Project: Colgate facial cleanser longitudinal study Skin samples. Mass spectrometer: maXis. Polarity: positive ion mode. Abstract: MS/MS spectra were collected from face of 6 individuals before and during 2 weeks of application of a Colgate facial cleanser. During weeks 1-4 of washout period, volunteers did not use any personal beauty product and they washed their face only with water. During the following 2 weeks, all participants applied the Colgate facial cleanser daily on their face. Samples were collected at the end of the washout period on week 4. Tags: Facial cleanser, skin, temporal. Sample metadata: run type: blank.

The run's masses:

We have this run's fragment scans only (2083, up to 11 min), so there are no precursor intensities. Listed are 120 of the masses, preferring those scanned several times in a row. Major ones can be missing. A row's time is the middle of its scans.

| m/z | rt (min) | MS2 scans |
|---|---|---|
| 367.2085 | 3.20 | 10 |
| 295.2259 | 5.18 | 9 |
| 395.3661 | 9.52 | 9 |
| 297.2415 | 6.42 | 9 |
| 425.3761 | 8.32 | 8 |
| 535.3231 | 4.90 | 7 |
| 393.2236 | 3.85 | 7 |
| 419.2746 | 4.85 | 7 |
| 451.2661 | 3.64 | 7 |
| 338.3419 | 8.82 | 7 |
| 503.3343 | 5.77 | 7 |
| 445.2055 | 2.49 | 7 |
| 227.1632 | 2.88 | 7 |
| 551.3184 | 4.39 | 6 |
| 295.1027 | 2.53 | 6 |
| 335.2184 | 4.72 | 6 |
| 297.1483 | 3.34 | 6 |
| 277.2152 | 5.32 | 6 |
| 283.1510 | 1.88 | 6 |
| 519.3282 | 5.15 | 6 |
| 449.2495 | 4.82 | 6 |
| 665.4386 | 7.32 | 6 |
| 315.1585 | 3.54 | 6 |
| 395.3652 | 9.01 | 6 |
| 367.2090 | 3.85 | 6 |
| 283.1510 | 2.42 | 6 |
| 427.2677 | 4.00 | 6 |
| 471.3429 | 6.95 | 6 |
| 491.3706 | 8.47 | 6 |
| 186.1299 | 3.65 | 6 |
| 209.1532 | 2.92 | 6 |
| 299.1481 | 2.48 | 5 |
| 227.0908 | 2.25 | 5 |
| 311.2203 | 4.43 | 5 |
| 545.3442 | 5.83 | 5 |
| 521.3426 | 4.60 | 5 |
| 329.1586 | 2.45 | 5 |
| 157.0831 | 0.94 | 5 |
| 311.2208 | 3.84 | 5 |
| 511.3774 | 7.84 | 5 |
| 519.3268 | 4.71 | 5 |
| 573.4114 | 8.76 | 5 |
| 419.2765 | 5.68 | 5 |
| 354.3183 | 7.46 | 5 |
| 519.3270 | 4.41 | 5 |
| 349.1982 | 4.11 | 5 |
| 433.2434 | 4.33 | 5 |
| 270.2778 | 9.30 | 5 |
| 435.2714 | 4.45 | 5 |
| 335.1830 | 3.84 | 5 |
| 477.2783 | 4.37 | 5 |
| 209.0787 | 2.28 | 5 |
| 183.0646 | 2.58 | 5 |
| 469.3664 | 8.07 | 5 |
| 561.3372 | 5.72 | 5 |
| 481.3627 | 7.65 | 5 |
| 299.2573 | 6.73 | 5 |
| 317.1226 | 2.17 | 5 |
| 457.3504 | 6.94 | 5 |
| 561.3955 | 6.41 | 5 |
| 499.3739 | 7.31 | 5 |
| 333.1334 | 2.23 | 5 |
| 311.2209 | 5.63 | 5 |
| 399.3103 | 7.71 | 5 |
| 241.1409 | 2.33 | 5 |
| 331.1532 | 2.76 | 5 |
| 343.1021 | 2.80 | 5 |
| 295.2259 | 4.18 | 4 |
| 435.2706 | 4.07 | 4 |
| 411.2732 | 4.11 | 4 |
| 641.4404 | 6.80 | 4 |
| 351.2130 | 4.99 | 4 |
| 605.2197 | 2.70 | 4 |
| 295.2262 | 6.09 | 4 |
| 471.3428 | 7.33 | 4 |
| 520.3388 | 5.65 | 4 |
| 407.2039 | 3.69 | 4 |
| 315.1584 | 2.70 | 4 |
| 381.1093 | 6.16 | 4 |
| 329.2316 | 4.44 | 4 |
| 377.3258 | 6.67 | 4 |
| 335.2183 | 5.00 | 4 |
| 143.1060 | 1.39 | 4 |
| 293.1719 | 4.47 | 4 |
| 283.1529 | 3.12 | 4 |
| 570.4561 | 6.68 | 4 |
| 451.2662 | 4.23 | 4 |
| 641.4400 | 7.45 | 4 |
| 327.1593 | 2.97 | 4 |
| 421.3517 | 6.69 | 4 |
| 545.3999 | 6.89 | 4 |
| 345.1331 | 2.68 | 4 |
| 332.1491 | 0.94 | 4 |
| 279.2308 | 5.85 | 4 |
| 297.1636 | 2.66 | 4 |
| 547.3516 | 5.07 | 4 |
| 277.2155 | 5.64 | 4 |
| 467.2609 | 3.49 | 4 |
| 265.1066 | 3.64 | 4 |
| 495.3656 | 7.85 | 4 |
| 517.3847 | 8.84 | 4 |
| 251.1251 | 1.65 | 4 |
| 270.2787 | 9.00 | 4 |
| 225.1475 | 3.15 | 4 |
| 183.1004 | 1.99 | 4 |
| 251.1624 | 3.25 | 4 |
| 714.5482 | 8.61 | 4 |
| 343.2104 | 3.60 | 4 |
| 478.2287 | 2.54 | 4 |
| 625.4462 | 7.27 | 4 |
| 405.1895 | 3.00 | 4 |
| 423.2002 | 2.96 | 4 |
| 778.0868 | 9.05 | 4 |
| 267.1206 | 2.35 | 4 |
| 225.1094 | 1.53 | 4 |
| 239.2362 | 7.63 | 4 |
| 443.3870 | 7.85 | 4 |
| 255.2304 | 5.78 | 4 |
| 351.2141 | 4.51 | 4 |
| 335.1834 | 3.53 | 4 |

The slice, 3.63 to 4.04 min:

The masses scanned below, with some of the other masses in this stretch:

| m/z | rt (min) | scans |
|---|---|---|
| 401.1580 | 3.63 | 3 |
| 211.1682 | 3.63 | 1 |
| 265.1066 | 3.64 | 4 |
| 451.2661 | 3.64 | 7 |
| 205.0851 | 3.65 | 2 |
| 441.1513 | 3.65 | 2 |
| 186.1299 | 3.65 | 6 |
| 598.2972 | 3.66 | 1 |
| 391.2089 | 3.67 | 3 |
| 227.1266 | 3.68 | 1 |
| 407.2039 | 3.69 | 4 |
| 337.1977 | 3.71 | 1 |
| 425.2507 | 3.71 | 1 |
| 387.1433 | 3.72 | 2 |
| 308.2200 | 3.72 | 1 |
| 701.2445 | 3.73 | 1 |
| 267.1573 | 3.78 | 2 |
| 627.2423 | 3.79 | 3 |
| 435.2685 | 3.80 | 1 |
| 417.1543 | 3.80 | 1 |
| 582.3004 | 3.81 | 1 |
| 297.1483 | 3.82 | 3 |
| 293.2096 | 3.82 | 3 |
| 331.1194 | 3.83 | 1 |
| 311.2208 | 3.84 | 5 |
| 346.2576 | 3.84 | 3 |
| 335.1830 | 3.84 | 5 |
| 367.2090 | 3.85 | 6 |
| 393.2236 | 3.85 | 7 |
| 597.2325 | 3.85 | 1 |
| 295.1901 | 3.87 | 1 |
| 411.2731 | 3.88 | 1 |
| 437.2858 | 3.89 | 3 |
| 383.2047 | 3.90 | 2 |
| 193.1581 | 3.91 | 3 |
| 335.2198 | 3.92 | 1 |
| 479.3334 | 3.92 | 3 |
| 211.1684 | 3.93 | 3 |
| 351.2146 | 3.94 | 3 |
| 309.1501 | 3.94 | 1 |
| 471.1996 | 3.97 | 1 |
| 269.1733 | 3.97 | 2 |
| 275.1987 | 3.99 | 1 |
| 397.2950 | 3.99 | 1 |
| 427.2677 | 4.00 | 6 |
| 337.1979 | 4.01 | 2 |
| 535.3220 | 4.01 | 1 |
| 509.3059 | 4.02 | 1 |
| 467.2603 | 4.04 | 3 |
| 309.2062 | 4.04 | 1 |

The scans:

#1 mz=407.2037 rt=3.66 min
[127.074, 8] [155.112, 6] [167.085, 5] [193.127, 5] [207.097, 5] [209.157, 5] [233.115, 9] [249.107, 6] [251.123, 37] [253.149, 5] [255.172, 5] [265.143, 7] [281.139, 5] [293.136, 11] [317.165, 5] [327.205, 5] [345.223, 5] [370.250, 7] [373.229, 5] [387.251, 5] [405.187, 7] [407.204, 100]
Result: Best ion formula, uncertain: C22H31O7+. A better scan would help confirm this.

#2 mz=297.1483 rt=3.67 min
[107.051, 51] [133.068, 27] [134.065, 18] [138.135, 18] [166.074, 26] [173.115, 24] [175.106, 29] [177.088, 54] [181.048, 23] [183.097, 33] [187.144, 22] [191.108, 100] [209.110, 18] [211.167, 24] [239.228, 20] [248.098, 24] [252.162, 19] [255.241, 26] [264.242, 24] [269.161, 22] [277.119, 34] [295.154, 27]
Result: Best ion formula, uncertain: C19H21O3+. Much of the strong signal is not assigned to this ion.

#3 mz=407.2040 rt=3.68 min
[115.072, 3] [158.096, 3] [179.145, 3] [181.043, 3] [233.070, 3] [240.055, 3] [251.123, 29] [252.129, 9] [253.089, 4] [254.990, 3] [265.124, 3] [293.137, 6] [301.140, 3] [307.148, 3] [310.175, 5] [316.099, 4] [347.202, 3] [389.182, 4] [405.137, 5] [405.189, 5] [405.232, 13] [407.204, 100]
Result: Best ion formula, uncertain: C22H31O7+. A better scan would help confirm this.

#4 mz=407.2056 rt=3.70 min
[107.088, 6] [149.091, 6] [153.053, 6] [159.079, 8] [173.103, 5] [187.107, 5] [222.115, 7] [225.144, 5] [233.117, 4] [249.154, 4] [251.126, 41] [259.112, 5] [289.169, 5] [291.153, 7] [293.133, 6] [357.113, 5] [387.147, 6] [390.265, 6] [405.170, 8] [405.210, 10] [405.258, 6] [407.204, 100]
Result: Best ion formula, uncertain: C22H31O7+. A better scan would help confirm this.

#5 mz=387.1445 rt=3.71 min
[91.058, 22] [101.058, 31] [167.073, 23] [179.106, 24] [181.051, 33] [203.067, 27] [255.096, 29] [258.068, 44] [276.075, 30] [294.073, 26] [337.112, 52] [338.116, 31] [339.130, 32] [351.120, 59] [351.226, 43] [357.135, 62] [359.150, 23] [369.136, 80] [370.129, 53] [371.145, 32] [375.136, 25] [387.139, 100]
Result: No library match. Formula: undetermined. Neutral losses: H2O to 369.136, CO to 359.150, CH2O to 357.135.

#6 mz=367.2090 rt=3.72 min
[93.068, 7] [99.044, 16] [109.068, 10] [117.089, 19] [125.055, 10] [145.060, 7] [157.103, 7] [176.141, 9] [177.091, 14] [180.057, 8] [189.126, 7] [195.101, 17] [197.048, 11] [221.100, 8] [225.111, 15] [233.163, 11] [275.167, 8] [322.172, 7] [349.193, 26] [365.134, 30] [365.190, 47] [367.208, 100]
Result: Best ion formula, uncertain: C20H31O6+. A better scan would help confirm this.

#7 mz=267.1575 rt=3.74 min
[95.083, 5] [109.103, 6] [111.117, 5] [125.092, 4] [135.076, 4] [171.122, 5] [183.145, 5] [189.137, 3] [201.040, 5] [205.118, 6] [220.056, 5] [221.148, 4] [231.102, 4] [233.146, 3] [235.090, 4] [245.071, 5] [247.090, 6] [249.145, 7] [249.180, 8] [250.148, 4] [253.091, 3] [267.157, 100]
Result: Ion formula C15H23O4+; adduct and structure open. A better scan would help confirm this.

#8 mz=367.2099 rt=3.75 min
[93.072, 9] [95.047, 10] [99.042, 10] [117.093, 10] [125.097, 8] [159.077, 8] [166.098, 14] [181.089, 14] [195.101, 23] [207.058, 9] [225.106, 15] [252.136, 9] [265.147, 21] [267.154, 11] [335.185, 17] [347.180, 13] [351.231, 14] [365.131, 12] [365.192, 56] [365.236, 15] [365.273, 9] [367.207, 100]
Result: Best ion formula, uncertain: C18H32NaO6+. A better scan would help confirm this.

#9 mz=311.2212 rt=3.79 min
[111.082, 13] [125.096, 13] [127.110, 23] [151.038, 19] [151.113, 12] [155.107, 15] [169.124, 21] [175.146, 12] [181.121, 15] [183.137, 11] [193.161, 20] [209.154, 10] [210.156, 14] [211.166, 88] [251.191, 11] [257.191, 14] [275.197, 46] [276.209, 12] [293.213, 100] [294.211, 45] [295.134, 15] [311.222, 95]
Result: Fragments: 293.213 C18H29O3+, 181.121 C11H17O2+, 151.038 C8H7O3+. C18H31O4+; most likely C18H30O4 as [M+H]+. No structure assigned.

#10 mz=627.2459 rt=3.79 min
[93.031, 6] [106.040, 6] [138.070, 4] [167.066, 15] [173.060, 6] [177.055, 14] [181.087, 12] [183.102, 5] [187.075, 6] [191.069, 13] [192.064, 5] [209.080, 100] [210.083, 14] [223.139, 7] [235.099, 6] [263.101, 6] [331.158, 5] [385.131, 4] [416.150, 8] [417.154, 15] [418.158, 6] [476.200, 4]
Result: Best ion formula, uncertain: C33H39O12+. A better scan would help confirm this. (p = 0.76)

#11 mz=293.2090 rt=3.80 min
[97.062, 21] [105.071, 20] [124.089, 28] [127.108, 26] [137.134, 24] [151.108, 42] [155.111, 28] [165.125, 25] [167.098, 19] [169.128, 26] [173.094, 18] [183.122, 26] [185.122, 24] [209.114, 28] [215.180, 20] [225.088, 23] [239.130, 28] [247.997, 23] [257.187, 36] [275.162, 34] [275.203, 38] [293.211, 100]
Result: Best ion formula, uncertain: C18H29O3+. A better scan would help confirm this. Much of the strong signal is not assigned to this ion.

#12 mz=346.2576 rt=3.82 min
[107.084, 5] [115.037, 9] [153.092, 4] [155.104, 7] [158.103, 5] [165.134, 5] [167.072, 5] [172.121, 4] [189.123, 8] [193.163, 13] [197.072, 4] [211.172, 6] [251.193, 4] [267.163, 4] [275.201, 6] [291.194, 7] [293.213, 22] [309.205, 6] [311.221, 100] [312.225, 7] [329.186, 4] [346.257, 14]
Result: Fragments: 311.221 C18H31O4+, 293.213 C18H29O3+. Best ion formula, uncertain: C18H36NO5+. (p = 0.54)

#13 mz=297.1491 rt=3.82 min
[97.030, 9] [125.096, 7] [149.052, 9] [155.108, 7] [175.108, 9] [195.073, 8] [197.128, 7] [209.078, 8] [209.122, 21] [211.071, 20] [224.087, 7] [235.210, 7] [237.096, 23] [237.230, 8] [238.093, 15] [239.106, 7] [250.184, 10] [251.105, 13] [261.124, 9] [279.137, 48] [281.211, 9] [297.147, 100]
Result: Ion formula C19H21O3+; adduct and structure open. A better scan would help confirm this.

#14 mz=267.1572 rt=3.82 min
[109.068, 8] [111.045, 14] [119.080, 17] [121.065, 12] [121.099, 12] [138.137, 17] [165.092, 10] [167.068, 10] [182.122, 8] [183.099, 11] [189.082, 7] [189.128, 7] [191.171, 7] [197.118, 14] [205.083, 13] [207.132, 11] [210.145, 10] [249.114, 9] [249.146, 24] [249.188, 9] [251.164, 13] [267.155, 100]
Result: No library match. Formula: undetermined. Neutral losses: H2O to 249.146, C6H10O4 to 121.099.

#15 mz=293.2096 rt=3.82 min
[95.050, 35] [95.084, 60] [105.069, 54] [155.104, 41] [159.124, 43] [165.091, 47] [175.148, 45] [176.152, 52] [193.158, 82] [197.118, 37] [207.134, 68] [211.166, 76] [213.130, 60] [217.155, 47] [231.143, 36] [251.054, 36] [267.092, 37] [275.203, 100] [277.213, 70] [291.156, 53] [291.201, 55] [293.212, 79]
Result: Best ion formula, uncertain: C18H29O3+. A better scan would help confirm this.

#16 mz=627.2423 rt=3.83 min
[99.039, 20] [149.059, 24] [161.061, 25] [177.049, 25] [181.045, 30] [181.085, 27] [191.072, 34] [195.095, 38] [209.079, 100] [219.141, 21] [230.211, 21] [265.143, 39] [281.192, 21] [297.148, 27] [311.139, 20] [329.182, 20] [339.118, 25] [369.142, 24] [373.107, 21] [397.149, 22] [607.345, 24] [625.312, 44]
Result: Best ion formula, uncertain: C33H39O12+. A better scan would help confirm this. Much of the strong signal is not assigned to this ion.

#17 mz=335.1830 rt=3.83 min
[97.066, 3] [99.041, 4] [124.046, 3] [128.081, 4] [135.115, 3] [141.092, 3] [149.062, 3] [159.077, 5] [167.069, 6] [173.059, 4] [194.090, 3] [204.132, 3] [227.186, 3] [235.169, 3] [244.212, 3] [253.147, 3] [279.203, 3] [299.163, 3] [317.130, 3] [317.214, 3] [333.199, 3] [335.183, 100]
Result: Best ion formula, uncertain: C17H28NaO5+. A better scan would help confirm this.

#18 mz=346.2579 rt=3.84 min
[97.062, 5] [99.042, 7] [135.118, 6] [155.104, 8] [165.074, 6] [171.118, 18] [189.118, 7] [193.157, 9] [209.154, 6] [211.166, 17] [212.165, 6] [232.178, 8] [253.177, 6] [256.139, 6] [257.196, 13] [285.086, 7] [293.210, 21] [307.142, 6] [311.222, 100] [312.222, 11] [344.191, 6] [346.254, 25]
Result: Assigned product ions: 311.222 C18H31O4+, 293.210 C18H29O3+, 171.118 C13H15+. Best ion formula, uncertain: C18H36NO5+. (p = 0.59)

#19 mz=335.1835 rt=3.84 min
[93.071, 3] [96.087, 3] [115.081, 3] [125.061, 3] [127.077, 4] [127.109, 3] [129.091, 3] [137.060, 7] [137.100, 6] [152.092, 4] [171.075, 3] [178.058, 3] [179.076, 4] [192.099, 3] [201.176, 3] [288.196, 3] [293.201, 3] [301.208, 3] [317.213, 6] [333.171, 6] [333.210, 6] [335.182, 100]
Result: Best ion formula, uncertain: C17H28NaO5+. A better scan would help confirm this.

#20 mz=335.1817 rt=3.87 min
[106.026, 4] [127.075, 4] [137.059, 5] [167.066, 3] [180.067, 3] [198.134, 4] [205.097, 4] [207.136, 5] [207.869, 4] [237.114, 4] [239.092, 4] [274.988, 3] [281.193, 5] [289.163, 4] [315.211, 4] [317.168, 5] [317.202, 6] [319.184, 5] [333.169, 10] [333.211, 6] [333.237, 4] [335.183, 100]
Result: Best ion formula, uncertain: C17H28NaO5+. A better scan would help confirm this.

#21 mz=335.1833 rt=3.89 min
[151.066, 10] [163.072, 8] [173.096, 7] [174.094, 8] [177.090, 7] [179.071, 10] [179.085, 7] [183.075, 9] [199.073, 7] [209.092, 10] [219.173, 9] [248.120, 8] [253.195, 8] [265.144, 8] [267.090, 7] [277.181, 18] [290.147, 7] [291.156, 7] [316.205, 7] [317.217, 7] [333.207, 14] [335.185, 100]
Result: Best ion formula, uncertain: C17H28NaO5+. A better scan would help confirm this.

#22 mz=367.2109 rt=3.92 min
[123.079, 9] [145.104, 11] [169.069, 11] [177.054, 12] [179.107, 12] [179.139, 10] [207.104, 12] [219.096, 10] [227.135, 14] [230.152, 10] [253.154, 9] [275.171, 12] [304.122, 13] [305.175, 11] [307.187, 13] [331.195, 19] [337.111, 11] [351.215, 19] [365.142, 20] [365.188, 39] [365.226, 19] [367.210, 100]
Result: Fragments: 179.107 C11H15O2+, 177.054 C10H9O3+. Best ion formula, uncertain: C20H31O6+. Much of the strong signal is not assigned to this ion.

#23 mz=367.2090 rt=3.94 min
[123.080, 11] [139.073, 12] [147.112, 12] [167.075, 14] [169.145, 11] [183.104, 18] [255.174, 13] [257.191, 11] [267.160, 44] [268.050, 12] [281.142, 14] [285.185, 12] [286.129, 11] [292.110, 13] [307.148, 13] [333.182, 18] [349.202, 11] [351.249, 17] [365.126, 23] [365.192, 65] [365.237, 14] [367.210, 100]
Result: Best ion formula, uncertain: C20H31O6+. A better scan would help confirm this.

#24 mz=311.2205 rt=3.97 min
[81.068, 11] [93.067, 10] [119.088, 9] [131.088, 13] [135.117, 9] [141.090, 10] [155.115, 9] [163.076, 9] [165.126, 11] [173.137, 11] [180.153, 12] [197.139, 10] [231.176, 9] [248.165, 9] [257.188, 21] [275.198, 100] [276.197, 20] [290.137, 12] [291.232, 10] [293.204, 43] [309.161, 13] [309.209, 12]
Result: Fragment formulas: 257.188 C18H25O+, 165.126 C11H17O+. C18H31O4+; most likely C18H30O4 as [M+H]+. No structure assigned.

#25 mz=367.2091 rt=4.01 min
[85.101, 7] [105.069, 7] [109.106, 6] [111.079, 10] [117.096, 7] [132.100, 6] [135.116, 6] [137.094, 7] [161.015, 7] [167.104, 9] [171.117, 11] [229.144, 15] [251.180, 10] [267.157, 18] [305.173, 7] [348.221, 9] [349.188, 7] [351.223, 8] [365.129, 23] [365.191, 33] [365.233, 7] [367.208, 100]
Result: Best ion formula, uncertain: C20H31O6+. A better scan would help confirm this.

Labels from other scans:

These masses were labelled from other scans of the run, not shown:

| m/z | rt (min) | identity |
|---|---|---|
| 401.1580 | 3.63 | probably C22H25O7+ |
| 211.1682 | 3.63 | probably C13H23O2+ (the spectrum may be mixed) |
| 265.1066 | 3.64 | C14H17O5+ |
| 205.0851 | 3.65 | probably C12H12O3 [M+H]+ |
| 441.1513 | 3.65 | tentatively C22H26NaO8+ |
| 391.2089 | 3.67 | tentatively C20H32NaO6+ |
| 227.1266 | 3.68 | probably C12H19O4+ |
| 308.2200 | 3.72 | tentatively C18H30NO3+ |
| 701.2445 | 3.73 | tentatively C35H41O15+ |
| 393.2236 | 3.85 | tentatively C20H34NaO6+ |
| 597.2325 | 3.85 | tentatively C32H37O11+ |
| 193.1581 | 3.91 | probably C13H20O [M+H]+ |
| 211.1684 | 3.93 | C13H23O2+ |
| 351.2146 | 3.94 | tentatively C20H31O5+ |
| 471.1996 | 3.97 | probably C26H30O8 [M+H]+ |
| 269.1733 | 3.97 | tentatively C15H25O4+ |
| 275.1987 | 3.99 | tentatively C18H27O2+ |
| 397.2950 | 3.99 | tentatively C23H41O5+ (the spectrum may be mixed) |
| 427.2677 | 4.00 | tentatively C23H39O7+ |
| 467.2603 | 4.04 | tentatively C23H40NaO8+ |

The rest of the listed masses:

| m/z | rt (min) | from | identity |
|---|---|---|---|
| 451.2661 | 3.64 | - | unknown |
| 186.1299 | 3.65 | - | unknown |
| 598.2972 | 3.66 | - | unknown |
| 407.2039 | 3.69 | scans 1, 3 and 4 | tentatively C22H31O7+ |
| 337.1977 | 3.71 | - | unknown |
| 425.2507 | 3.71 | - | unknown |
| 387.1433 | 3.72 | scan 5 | unknown |
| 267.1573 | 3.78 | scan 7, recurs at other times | probably C15H23O4+ (perhaps background, or a peak's tail) |
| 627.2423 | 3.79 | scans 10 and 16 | tentatively C33H39O12+ |
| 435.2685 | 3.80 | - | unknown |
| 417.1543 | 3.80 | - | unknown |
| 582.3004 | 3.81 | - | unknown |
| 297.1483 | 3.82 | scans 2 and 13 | tentatively C19H21O3+ (the spectrum may be mixed) |
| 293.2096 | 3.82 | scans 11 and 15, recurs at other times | tentatively C18H29O3+ (the spectrum may be mixed) (perhaps background, or a peak's tail) |
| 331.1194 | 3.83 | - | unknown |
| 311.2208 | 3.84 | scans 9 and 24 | probably C18H30O4 [M+H]+ |
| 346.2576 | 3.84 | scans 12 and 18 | tentatively C18H36NO5+ |
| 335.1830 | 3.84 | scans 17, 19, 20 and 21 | tentatively C17H28NaO5+ |
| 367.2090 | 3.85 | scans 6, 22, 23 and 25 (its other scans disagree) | tentatively C20H31O6+ |
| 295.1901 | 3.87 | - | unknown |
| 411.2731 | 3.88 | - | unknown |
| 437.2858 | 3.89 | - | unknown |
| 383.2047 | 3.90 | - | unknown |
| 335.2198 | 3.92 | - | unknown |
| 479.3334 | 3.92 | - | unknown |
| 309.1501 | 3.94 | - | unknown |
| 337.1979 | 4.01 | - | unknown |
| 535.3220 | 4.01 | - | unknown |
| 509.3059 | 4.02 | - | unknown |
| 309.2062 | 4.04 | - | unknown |